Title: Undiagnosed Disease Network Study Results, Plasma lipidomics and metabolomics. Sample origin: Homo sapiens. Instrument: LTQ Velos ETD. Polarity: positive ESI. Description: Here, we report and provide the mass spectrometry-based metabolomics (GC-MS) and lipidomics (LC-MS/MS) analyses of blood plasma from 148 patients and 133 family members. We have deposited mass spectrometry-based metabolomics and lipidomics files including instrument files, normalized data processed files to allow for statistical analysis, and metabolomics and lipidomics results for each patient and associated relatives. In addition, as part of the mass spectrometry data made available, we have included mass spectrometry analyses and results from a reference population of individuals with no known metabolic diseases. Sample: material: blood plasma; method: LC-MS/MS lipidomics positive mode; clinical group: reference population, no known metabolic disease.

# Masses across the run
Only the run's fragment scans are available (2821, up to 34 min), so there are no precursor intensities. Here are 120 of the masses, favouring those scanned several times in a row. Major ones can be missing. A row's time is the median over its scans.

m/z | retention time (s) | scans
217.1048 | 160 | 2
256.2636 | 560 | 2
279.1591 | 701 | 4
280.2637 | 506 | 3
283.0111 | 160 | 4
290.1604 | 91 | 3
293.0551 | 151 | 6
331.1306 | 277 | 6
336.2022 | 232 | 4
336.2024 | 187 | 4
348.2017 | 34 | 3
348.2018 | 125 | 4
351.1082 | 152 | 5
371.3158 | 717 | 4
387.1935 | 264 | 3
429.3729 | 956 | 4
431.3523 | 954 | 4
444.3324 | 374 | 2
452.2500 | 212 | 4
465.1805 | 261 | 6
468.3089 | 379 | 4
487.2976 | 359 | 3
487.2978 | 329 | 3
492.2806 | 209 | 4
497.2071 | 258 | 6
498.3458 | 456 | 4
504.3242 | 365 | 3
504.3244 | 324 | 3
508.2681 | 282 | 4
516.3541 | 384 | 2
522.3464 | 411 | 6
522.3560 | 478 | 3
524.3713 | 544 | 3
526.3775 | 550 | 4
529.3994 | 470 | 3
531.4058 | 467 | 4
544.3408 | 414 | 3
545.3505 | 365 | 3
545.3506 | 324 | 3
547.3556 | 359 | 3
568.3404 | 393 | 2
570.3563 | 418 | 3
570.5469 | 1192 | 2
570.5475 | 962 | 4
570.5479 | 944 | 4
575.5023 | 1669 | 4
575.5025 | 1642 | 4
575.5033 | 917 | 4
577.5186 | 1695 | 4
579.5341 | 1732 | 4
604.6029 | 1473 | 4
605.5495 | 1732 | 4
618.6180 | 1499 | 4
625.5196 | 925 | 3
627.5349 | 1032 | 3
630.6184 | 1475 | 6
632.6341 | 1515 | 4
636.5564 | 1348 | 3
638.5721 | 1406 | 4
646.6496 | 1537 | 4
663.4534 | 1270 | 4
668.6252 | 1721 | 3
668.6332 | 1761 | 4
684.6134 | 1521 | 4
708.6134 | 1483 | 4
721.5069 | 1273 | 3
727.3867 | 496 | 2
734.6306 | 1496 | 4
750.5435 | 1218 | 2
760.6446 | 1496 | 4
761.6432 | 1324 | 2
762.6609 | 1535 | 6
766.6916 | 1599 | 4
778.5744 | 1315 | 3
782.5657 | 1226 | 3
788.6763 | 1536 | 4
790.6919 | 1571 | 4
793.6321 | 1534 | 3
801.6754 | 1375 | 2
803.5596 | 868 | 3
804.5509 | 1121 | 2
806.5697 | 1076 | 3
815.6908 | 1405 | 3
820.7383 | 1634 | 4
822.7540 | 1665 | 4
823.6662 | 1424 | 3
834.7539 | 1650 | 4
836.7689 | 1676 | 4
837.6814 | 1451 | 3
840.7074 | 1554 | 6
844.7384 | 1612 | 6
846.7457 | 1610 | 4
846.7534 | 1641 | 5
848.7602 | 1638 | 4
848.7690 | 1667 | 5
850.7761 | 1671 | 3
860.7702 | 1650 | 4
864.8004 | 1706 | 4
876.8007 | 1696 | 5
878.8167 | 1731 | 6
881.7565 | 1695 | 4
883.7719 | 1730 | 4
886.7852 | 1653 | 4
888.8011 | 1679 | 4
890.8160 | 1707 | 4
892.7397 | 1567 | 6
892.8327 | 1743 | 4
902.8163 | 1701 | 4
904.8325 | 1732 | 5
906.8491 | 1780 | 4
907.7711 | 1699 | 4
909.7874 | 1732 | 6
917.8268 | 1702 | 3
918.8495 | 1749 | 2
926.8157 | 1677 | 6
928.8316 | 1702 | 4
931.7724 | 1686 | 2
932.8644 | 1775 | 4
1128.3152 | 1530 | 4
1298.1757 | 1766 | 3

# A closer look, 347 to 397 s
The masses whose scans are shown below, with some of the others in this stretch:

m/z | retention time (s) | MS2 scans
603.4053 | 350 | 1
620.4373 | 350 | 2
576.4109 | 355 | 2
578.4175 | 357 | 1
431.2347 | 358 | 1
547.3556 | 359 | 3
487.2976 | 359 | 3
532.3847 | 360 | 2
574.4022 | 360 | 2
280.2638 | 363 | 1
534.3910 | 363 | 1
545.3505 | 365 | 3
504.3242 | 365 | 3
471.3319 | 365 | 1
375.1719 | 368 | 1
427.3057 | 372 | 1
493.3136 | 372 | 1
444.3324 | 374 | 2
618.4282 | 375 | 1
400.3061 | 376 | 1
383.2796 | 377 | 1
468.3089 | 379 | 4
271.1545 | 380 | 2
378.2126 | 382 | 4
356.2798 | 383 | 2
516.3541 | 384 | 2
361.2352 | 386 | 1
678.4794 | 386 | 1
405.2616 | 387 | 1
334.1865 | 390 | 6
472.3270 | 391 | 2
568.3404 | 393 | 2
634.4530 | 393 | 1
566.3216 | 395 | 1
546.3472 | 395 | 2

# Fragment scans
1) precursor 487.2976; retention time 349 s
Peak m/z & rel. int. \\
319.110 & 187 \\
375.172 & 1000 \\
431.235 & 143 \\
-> [M+H]+ of C29H43O4P; best candidate, uncertain: CC(C)(C)c1cc2c(c(C(C)(C)C)c1)OP(=O)(O)Oc1c(cc(C(C)(C)C)cc1C(C)(C)C)C2. (p = 0.54). Class: Organic phosphoric acids and derivatives.
Ranked candidates for C29H43O4P [M+H]+: CC(C)(C)c1cc2c(c(C(C)(C)C)c1)OP(=O)(O)Oc1c(cc(C(C)(C)C)cc1C(C)(C)C)C2 (0.54); CC(C)(C)c1ccc2c(C(C)(C)C)c1Cc1c(C(C)(C)C)ccc(c1C(C)(C)C)OP(=O)(O)O2 (0.04); COP1(=O)Oc2c(cc(C(C)(C)C)cc2C(C)(C)C)-c2cc(C(C)(C)C)cc(C(C)(C)C)c2O1 (0.04); CC(C)(C)c1cc2c(c(C(C)(C)C)c1)Cc1c(cc(C(C)(C)C)cc1C(C)(C)C)OP(=O)(O)O2 (0.04); something else (0.34)
Peaks: 431.235: C25H36O4P+ (C4H8 lost); 375.172: C21H28O4P+; 319.110: C17H20O4P+

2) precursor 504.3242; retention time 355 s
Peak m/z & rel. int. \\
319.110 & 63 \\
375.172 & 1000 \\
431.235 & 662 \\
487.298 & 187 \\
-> Tentative composition C29H47NO4P+. (p = 0.59).
Ranked candidates for C29H43O4P [M+NH4]+: CC(C)(C)c1cc2c(c(C(C)(C)C)c1)OP(=O)(O)Oc1c(cc(C(C)(C)C)cc1C(C)(C)C)C2 (0.47); something else (0.53)
Peaks: 487.298: C29H44O4P+ (NH3 lost); 431.235: C25H36O4P+ (C4H11N lost); 375.172: C21H28O4P+; 319.110: C17H20O4P+

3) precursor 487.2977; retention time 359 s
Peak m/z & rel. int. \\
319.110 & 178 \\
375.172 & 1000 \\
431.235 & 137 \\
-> [M+H]+ of C29H43O4P; best candidate, uncertain: CC(C)(C)c1cc2c(c(C(C)(C)C)c1)OP(=O)(O)Oc1c(cc(C(C)(C)C)cc1C(C)(C)C)C2. (p = 0.54). Class: Organic phosphoric acids and derivatives.
Ranked candidates for C29H43O4P [M+H]+: CC(C)(C)c1cc2c(c(C(C)(C)C)c1)OP(=O)(O)Oc1c(cc(C(C)(C)C)cc1C(C)(C)C)C2 (0.54); CC(C)(C)c1ccc2c(C(C)(C)C)c1Cc1c(C(C)(C)C)ccc(c1C(C)(C)C)OP(=O)(O)O2 (0.04); COP1(=O)Oc2c(cc(C(C)(C)C)cc2C(C)(C)C)-c2cc(C(C)(C)C)cc(C(C)(C)C)c2O1 (0.04); CC(C)(C)c1cc2c(c(C(C)(C)C)c1)Cc1c(cc(C(C)(C)C)cc1C(C)(C)C)OP(=O)(O)O2 (0.04); something else (0.34)
Peaks: 431.235: C25H36O4P+ (C4H8 lost); 375.172: C21H28O4P+; 319.110: C17H20O4P+

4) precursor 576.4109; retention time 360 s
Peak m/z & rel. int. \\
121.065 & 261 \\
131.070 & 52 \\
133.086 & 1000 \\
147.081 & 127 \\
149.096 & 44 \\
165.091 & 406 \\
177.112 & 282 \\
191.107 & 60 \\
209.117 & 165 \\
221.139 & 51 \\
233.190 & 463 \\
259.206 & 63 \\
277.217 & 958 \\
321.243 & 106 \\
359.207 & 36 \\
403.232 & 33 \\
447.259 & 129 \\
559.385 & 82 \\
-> [M+NH4]+ of C30H54O9; best candidate, uncertain: Anapoe-X-114, CC(C)(C)CC(C)(C)c1ccc(OCCOCCOCCOCCOCCOCCOCCOCCO)cc1. (p = 0.61). Class: Benzene and substituted derivatives.
Ranked candidates for C30H54O9 [M+NH4]+: Anapoe-X-114, CC(C)(C)CC(C)(C)c1ccc(OCCOCCOCCOCCOCCOCCOCCOCCO)cc1 (0.61); something else (0.39)
Peaks: 559.385: C30H55O9+ (NH3 lost); 447.259: C22H39O9+; 277.217: C18H29O2+; 259.206: C18H27O+; 233.190: C16H25O+; 221.139: C10H21O5+; 209.117: C12H17O3+; 191.107: C12H15O2+; 177.112: C8H17O4+; 165.091: C10H13O2+; 149.096: C10H13O+; 147.081: C10H11O+; 133.086: C6H13O3+; 131.070: C6H11O3+; 121.065: C8H9O+

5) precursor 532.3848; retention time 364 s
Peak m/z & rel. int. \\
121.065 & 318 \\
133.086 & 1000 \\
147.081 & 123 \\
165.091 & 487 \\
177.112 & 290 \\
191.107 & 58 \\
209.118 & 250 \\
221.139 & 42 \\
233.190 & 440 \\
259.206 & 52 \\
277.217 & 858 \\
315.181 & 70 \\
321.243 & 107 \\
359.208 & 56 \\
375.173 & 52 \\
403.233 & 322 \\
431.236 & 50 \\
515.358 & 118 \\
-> [M+NH4]+ of C28H50O8, probably CC(C)(C)CC(C)(C)c1ccc(OCCOCCOCCOCCOCCOCCOCCO)cc1. (p = 0.74). Class: Benzene and substituted derivatives.
Ranked candidates for C28H50O8 [M+NH4]+: CC(C)(C)CC(C)(C)c1ccc(OCCOCCOCCOCCOCCOCCOCCO)cc1 (0.74); something else (0.26)
Peaks: 515.358: C28H51O8+ (NH3 lost); 403.233: C20H35O8+ from *c1ccc(OCCOCCOCCOCCOCCOCCOCCO)cc1; 359.208: C18H31O7+; 315.181: C16H27O6+; 277.217: C18H29O2+ from *CCOCCOc1ccc(C(C)(C)CC(C)(C)C)cc1; 259.206: C18H27O+; 233.190: C16H25O+ from *CCOc1ccc(C(C)(C)CC(C)(C)C)cc1; 209.118: C12H17O3+; 191.107: C12H15O2+; 165.091: C10H13O2+; 147.081: C10H11O+; 121.065: C8H9O+

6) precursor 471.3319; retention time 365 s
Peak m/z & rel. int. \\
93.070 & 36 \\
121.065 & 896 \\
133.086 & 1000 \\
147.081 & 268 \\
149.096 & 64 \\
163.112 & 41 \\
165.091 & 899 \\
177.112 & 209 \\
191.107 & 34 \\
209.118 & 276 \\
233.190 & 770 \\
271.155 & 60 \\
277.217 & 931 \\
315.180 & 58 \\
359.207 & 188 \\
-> [M+H]+ of C26H46O7; best candidate, uncertain: CC(C)(C)CC(C)(C)c1ccc(OCCOCCOCCOCCOCCOCCO)cc1. (p = 0.67). Class: Benzene and substituted derivatives.
Ranked candidates for C26H46O7 [M+H]+: CC(C)(C)CC(C)(C)c1ccc(OCCOCCOCCOCCOCCOCCO)cc1 (0.67); something else (0.33)
Peaks: 359.207: C18H31O7+; 315.180: C16H27O6+; 277.217: C18H29O2+; 271.155: C14H23O5+; 233.190: C16H25O+; 209.118: C12H17O3+; 165.091: C10H13O2+; 163.112: C11H15O+; 149.096: C10H13O+; 147.081: C10H11O+; 121.065: C8H9O+

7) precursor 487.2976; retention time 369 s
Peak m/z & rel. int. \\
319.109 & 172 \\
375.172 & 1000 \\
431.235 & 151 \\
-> [M+H]+ of C29H43O4P; best candidate, uncertain: CC(C)(C)c1cc2c(c(C(C)(C)C)c1)OP(=O)(O)Oc1c(cc(C(C)(C)C)cc1C(C)(C)C)C2. (p = 0.54).
Ranked candidates for C29H43O4P [M+H]+: CC(C)(C)c1cc2c(c(C(C)(C)C)c1)OP(=O)(O)Oc1c(cc(C(C)(C)C)cc1C(C)(C)C)C2 (0.54); CC(C)(C)c1ccc2c(C(C)(C)C)c1Cc1c(C(C)(C)C)ccc(c1C(C)(C)C)OP(=O)(O)O2 (0.04); COP1(=O)Oc2c(cc(C(C)(C)C)cc2C(C)(C)C)-c2cc(C(C)(C)C)cc(C(C)(C)C)c2O1 (0.04); CC(C)(C)c1cc2c(c(C(C)(C)C)c1)Cc1c(cc(C(C)(C)C)cc1C(C)(C)C)OP(=O)(O)O2 (0.04); something else (0.34)
Peaks: 431.235: C25H36O4P+ (C4H8 lost); 375.172: C21H28O4P+; 319.109: C17H20O4P+

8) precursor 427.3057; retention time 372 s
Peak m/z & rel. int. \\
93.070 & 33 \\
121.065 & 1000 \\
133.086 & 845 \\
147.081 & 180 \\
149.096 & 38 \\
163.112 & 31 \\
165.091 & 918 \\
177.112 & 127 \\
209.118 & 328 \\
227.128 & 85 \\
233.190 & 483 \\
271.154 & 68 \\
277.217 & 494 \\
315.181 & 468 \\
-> [M+H]+ of C24H42O6; best candidate, uncertain: CC(C)(C)CC(C)(C)c1ccc(OCCOCCOCCOCCOCCO)cc1. (p = 0.69). Class: Benzene and substituted derivatives.
Ranked candidates for C24H42O6 [M+H]+: CC(C)(C)CC(C)(C)c1ccc(OCCOCCOCCOCCOCCO)cc1 (0.69); CCCCCC(C)(C)c1ccc(OCCOCCOCCOCCOCCO)cc1 (0.04); something else (0.27)
Peaks: 315.181: C16H27O6+; 277.217: C18H29O2+; 271.154: C14H23O5+; 233.190: C16H25O+; 227.128: C12H19O4+; 209.118: C12H17O3+; 165.091: C10H13O2+; 147.081: C10H11O+; 121.065: C8H9O+

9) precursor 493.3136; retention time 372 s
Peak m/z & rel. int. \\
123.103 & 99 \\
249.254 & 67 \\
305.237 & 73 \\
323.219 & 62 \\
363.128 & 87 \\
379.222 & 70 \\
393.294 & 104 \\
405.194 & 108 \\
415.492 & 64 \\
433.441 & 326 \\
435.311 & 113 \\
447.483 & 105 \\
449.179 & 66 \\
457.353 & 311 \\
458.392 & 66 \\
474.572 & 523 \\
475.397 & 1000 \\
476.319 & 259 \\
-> Composition C26H46NaO7+; not identified further. Another ion of the same compound would help confirm this.

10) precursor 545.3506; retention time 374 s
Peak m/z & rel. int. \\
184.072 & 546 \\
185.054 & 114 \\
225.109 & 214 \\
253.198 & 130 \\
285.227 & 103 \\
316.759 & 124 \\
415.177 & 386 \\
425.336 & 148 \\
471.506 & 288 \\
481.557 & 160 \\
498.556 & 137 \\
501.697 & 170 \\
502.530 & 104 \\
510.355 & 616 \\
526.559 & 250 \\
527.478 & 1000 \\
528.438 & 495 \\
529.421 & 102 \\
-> Tentative composition C31H50N2O4P+. Another ion of the same compound would help confirm this. Much of the strong signal is not assigned to this ion.

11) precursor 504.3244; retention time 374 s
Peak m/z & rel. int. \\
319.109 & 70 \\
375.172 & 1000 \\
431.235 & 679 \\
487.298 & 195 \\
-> Tentative composition C29H47NO4P+. (p = 0.59).
Ranked candidates for C29H43O4P [M+NH4]+: CC(C)(C)c1cc2c(c(C(C)(C)C)c1)OP(=O)(O)Oc1c(cc(C(C)(C)C)cc1C(C)(C)C)C2 (0.47); something else (0.53)
Peaks: 487.298: C29H44O4P+ (NH3 lost); 431.235: C25H36O4P+ (C4H11N lost); 375.172: C21H28O4P+; 319.109: C17H20O4P+

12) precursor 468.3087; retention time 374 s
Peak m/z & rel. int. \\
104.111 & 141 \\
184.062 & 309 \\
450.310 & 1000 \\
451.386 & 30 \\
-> Composition C22H47NO7P+; not identified further. A better scan would help confirm this. Much of the strong signal is not assigned to this ion.

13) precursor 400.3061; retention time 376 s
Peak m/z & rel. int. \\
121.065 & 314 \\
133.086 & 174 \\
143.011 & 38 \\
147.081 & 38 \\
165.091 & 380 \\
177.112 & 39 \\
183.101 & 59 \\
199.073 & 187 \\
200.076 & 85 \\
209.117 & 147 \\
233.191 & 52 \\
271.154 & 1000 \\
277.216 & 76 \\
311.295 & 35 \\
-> [M+NH4]+ of C22H38O5, probably Triton X-45(n=4), CC(C)(C)CC(C)(C)c1ccc(OCCOCCOCCOCCO)cc1. (p = 0.73).
Ranked candidates for C22H38O5 [M+NH4]+: Triton X-45(n=4), CC(C)(C)CC(C)(C)c1ccc(OCCOCCOCCOCCO)cc1 (0.73); CCCCCC(C)(C)c1ccc(OCCOCCOCCOCCO)cc1 (0.04); something else (0.23)
Peaks: 271.154: C14H23O5+ from *c1ccc(OCCOCCOCCOCCO)cc1; 209.117: C12H17O3+; 183.101: C10H15O3+; 165.091: C10H13O2+; 121.065: C8H9O+

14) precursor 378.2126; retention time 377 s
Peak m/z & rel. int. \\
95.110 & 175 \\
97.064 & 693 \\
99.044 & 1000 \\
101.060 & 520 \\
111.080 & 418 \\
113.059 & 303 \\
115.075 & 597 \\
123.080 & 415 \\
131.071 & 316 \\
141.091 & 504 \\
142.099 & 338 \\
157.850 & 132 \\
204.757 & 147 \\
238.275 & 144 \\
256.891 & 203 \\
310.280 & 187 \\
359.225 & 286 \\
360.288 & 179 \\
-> Tentative composition C17H32NO8+. The call may need more than this one scan. (p = 0.65).
Peaks: 141.091: C8H13O2+; 131.071: C6H11O3+; 123.080: C8H11O+; 115.075: C6H11O2+; 113.059: C6H9O2+; 111.080: C7H11O+; 101.060: C5H9O2+; 99.044: C5H7O2+; 97.064: C6H9O+

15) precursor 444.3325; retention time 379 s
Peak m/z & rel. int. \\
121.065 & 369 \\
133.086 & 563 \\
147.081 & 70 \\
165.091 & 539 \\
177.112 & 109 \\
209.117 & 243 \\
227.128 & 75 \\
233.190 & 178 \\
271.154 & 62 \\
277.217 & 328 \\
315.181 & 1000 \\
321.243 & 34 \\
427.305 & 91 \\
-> Appears at about the same time as scan 8, and the two masses fit one molecule, C24H42O6, as [M+H]+ there and [M+NH4]+ here. [M+NH4]+ of C24H42O6, probably CC(C)(C)CC(C)(C)c1ccc(OCCOCCOCCOCCOCCO)cc1. (p = 0.71). Class: Benzene and substituted derivatives.
Ranked candidates for C24H42O6 [M+NH4]+: CC(C)(C)CC(C)(C)c1ccc(OCCOCCOCCOCCOCCO)cc1 (0.71); CCCCCC(C)(C)c1ccc(OCCOCCOCCOCCOCCO)cc1 (0.04); something else (0.25)
Peaks: 427.305: C24H43O6+ (NH3 lost); 315.181: C16H27O6+ from *c1ccc(OCCOCCOCCOCCOCCO)cc1; 271.154: C14H23O5+; 233.190: C16H25O+ from *CCOc1ccc(C(C)(C)CC(C)(C)C)cc1; 227.128: C12H19O4+; 209.117: C12H17O3+; 165.091: C10H13O2+; 147.081: C10H11O+; 121.065: C8H9O+

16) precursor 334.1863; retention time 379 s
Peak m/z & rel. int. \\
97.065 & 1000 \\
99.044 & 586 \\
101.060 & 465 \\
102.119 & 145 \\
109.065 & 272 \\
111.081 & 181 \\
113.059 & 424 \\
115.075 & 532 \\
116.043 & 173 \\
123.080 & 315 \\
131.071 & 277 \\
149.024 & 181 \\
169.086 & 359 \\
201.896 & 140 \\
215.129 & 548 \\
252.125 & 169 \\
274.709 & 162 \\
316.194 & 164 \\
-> Likely formula C15H24O7 ([M+NH4]+, ion C15H28NO7+). A better scan would help confirm this. (p = 0.75).
Peaks: 215.129: C11H19O4+; 169.086: C9H13O3+; 149.024: C8H5O3+; 131.071: C6H11O3+; 123.080: C8H11O+; 115.075: C6H11O2+; 113.059: C6H9O2+; 111.081: C7H11O+; 109.065: C7H9O+; 101.060: C5H9O2+; 99.044: C5H7O2+; 97.065: C6H9O+

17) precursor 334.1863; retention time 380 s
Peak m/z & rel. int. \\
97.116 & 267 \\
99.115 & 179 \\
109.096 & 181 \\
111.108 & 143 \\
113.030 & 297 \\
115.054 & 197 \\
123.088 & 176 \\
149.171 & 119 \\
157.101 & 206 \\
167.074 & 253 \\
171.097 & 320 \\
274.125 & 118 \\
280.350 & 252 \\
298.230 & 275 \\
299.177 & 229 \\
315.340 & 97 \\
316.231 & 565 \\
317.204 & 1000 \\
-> Composition C15H28NO7+; not identified further. A better scan would help confirm this. Much of the strong signal is not assigned to this ion.

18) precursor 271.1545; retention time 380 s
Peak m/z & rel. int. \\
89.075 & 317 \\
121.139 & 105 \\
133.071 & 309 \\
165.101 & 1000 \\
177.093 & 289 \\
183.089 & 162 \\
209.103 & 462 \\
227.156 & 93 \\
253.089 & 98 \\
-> Composition C14H23O5+; not identified further. A better scan would help confirm this. Much of the strong signal is not assigned to this ion.

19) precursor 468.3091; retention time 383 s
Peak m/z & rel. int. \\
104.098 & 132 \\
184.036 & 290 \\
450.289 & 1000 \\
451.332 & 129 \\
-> Composition C22H47NO7P+; not identified further. A better scan would help confirm this. Much of the strong signal is not assigned to this ion.

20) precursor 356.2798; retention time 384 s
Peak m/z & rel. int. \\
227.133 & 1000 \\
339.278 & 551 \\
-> Tentative composition C20H38NO4+. Much of the strong signal is not assigned to this ion.

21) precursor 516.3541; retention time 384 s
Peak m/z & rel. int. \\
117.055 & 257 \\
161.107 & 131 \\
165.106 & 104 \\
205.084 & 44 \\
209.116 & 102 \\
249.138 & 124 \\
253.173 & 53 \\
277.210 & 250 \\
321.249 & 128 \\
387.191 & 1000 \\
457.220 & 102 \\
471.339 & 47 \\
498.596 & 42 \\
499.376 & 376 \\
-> Composition C27H50NO8+; not identified further. A better scan would help confirm this.

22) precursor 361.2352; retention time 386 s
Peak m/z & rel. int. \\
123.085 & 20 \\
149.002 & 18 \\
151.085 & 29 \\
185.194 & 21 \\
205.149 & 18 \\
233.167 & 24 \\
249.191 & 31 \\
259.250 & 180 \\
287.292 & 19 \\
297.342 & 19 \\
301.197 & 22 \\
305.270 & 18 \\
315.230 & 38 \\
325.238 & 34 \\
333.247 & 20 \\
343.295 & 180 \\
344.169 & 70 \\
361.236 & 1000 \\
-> Tentative composition C20H34NaO4+. Another ion of the same compound would help confirm this.

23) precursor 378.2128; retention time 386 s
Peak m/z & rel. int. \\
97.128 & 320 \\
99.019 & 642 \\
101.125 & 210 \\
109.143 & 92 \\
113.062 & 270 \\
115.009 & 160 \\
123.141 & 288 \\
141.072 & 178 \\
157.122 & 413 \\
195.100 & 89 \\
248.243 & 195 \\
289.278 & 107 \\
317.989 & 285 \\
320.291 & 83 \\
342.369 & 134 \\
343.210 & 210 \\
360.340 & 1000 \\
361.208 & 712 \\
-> Small ions: 157.122 C9H17O2+, 99.019 C3H3N2O2+. No formula scored well. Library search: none.

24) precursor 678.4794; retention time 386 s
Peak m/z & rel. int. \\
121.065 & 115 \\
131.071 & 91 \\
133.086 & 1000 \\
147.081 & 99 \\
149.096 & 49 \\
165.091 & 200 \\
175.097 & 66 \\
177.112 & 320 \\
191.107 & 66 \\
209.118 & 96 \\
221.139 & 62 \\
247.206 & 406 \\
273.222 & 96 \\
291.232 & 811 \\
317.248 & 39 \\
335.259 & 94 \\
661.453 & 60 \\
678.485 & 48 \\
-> Tentatively CCCCCCCCCc1ccc(OCCOCCOCCOCCOCCOCCOCCOCCOCCOCCO)cc1 or a related isomer (C35H64O11, [M+NH4]+). (p = 0.53). Class: Phenol ethers.
Ranked candidates for C35H64O11 [M+NH4]+: CCCCCCCCCc1ccc(OCCOCCOCCOCCOCCOCCOCCOCCOCCOCCO)cc1 (0.34); CC(C)CC(C)CC(C)c1ccc(OCCOCCOCCOCCOCCOCCOCCOCCOCCOCCO)cc1 (0.06); CCC(C)CCC(CC)c1ccc(OCCOCCOCCOCCOCCOCCOCCOCCOCCOCCO)cc1 (0.06); CCCCCCC(C)(C)c1ccc(OCCOCCOCCOCCOCCOCCOCCOCCOCCOCCO)cc1 (0.04); CC(C)CCCCCCc1ccc(OCCOCCOCCOCCOCCOCCOCCOCCOCCOCCO)cc1 (0.03); something else (0.47)
Peaks: 678.485: C35H68NO11+ precursor; 661.453: C35H65O11+ (NH3 lost); 335.259: C21H35O3+; 291.232: C19H31O2+; 273.222: C19H29O+; 247.206: C17H27O+; 221.139: C10H21O5+; 209.118: C12H17O3+; 191.107: C12H15O2+; 177.112: C8H17O4+; 175.097: C8H15O4+; 165.091: C10H13O2+; 149.096: C10H13O+; 147.081: C10H11O+; 133.086: C6H13O3+; 131.071: C6H11O3+; 121.065: C8H9O+

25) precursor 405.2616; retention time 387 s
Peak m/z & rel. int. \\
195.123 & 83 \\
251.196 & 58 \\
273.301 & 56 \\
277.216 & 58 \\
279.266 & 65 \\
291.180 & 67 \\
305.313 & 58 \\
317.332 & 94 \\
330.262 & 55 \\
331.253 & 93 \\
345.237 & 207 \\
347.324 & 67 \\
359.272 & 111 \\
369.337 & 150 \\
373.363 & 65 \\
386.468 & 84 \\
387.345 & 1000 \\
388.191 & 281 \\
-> Tentative composition C22H38NaO5+. Another ion of the same compound would help confirm this. Much of the strong signal is not assigned to this ion.

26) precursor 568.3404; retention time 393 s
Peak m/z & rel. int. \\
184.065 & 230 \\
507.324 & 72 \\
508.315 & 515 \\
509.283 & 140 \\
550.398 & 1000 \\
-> Composition C30H51NO7P+; not identified further. A better scan would help confirm this. Much of the strong signal is not assigned to this ion.

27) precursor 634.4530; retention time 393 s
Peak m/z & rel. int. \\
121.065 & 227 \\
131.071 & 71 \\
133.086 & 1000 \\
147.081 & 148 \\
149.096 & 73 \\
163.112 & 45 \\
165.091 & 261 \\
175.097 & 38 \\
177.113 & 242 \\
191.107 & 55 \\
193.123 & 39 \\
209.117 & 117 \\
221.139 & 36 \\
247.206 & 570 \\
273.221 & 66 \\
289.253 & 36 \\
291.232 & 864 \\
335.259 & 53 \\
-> [M+NH4]+ of C33H60O10; best candidate, uncertain: Nonoxynol-9, CCCCCCCCCc1ccc(OCCOCCOCCOCCOCCOCCOCCOCCOCCO)cc1. (p = 0.52).
Ranked candidates for C33H60O10 [M+NH4]+: Nonoxynol-9, CCCCCCCCCc1ccc(OCCOCCOCCOCCOCCOCCOCCOCCOCCO)cc1 (0.52); CCC(C)CCC(CC)c1ccc(OCCOCCOCCOCCOCCOCCOCCOCCOCCO)cc1 (0.07); CCC(C)CC(C)(CC)c1ccc(OCCOCCOCCOCCOCCOCCOCCOCCOCCO)cc1 (0.06); CCCCCCC(C)(C)c1ccc(OCCOCCOCCOCCOCCOCCOCCOCCOCCO)cc1 (0.05); something else (0.30)
Peaks: 335.259: C21H35O3+; 291.232: C19H31O2+; 273.221: C19H29O+; 247.206: C17H27O+; 209.117: C12H17O3+; 191.107: C12H15O2+; 177.113: C8H17O4+; 165.091: C10H13O2+; 163.112: C11H15O+; 149.096: C10H13O+; 147.081: C10H11O+; 133.086: C6H13O3+; 131.071: C6H11O3+; 121.065: C8H9O+

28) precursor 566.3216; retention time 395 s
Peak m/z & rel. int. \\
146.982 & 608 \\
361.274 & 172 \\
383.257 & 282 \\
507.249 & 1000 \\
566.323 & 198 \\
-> Likely the lipid LPC 20:4 (C28H50NO7P, [M+Na]+). (p = 0.89).
Peaks: 566.323: C28H50NNaO7P+ precursor; 507.249: C25H41NaO7P+ (C3H9N lost); 361.274: C23H37O3+; 146.982: C2H5NaO4P+

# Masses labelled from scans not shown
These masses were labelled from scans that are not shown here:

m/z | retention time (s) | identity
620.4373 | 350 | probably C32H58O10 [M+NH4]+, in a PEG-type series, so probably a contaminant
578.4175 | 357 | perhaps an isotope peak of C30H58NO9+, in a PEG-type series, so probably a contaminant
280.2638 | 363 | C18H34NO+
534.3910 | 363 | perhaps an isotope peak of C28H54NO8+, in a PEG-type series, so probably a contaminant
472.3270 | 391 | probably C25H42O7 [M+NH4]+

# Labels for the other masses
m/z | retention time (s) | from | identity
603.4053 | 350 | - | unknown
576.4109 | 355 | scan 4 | tentatively Anapoe-X-114, C30H54O9 [M+NH4]+, usually a lab contaminant
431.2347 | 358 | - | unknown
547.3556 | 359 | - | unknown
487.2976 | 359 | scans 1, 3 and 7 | tentatively CC(C)(C)c1cc2c(c(C(C)(C)C)c1)OP(=O)(O)Oc1c(cc(C(C)(C)C)cc1C(C)(C)C)C2, C29H43O4P [M+H]+, usually a lab contaminant
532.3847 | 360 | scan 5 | likely CC(C)(C)CC(C)(C)c1ccc(OCCOCCOCCOCCOCCOCCOCCO)cc1, C28H50O8 [M+NH4]+, usually a lab contaminant
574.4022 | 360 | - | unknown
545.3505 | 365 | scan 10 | tentatively C31H50N2O4P+ (the spectrum may be mixed)
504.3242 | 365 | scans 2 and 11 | tentatively C29H47NO4P+
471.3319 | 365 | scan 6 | tentatively CC(C)(C)CC(C)(C)c1ccc(OCCOCCOCCOCCOCCOCCO)cc1, C26H46O7 [M+H]+, usually a lab contaminant
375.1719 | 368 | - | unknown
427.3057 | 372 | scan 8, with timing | probably [M+H]+ of the molecule that gives 444.3324 (likely CC(C)(C)CC(C)(C)c1ccc(OCCOCCOCCOCCOCCO)cc1), usually a lab contaminant
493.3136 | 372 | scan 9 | probably C26H46NaO7+
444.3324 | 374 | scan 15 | likely CC(C)(C)CC(C)(C)c1ccc(OCCOCCOCCOCCOCCO)cc1, C24H42O6 [M+NH4]+, usually a lab contaminant
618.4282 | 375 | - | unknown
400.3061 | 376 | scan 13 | likely Triton X-45(n=4), C22H38O5 [M+NH4]+, usually a lab contaminant
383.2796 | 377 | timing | probably [M+H]+ of the molecule that gives 400.3061 (likely Triton X-45(n=4)), usually a lab contaminant
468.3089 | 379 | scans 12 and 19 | probably C22H47NO7P+ (the spectrum may be mixed)
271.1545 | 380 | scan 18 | probably C14H23O5+ (the spectrum may be mixed)
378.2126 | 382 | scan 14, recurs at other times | tentatively C17H32NO8+ (perhaps background, or a peak's tail)
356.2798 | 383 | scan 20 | tentatively C20H38NO4+ (the spectrum may be mixed)
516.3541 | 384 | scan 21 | probably C27H50NO8+
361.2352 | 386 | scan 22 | tentatively C20H34NaO4+
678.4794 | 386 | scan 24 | tentatively CCCCCCCCCc1ccc(OCCOCCOCCOCCOCCOCCOCCOCCOCCOCCO)cc1 or an isomer, C35H64O11 [M+NH4]+, usually a lab contaminant
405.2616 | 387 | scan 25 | tentatively C22H38NaO5+ (the spectrum may be mixed)
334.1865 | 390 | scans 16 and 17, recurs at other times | probably C15H24O7 [M+NH4]+ (perhaps background, or a peak's tail)
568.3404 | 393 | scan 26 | probably C30H51NO7P+ (the spectrum may be mixed)
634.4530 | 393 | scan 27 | tentatively Nonoxynol-9, C33H60O10 [M+NH4]+, usually a lab contaminant
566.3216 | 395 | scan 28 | likely LPC 20:4, C28H50NO7P [M+Na]+
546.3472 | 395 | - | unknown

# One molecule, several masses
- At 374 s, 2 masses probably come from one molecule, likely CC(C)(C)CC(C)(C)c1ccc(OCCOCCOCCOCCOCCO)cc1 (C24H42O6), usually a lab contaminant: 444.3324 [M+NH4]+ and 427.3057 [M+H]+.
- At 376 s, 2 masses probably come from one molecule, likely Triton X-45(n=4) (C22H38O5), usually a lab contaminant: 400.3061 [M+NH4]+ and 383.2796 [M+H]+.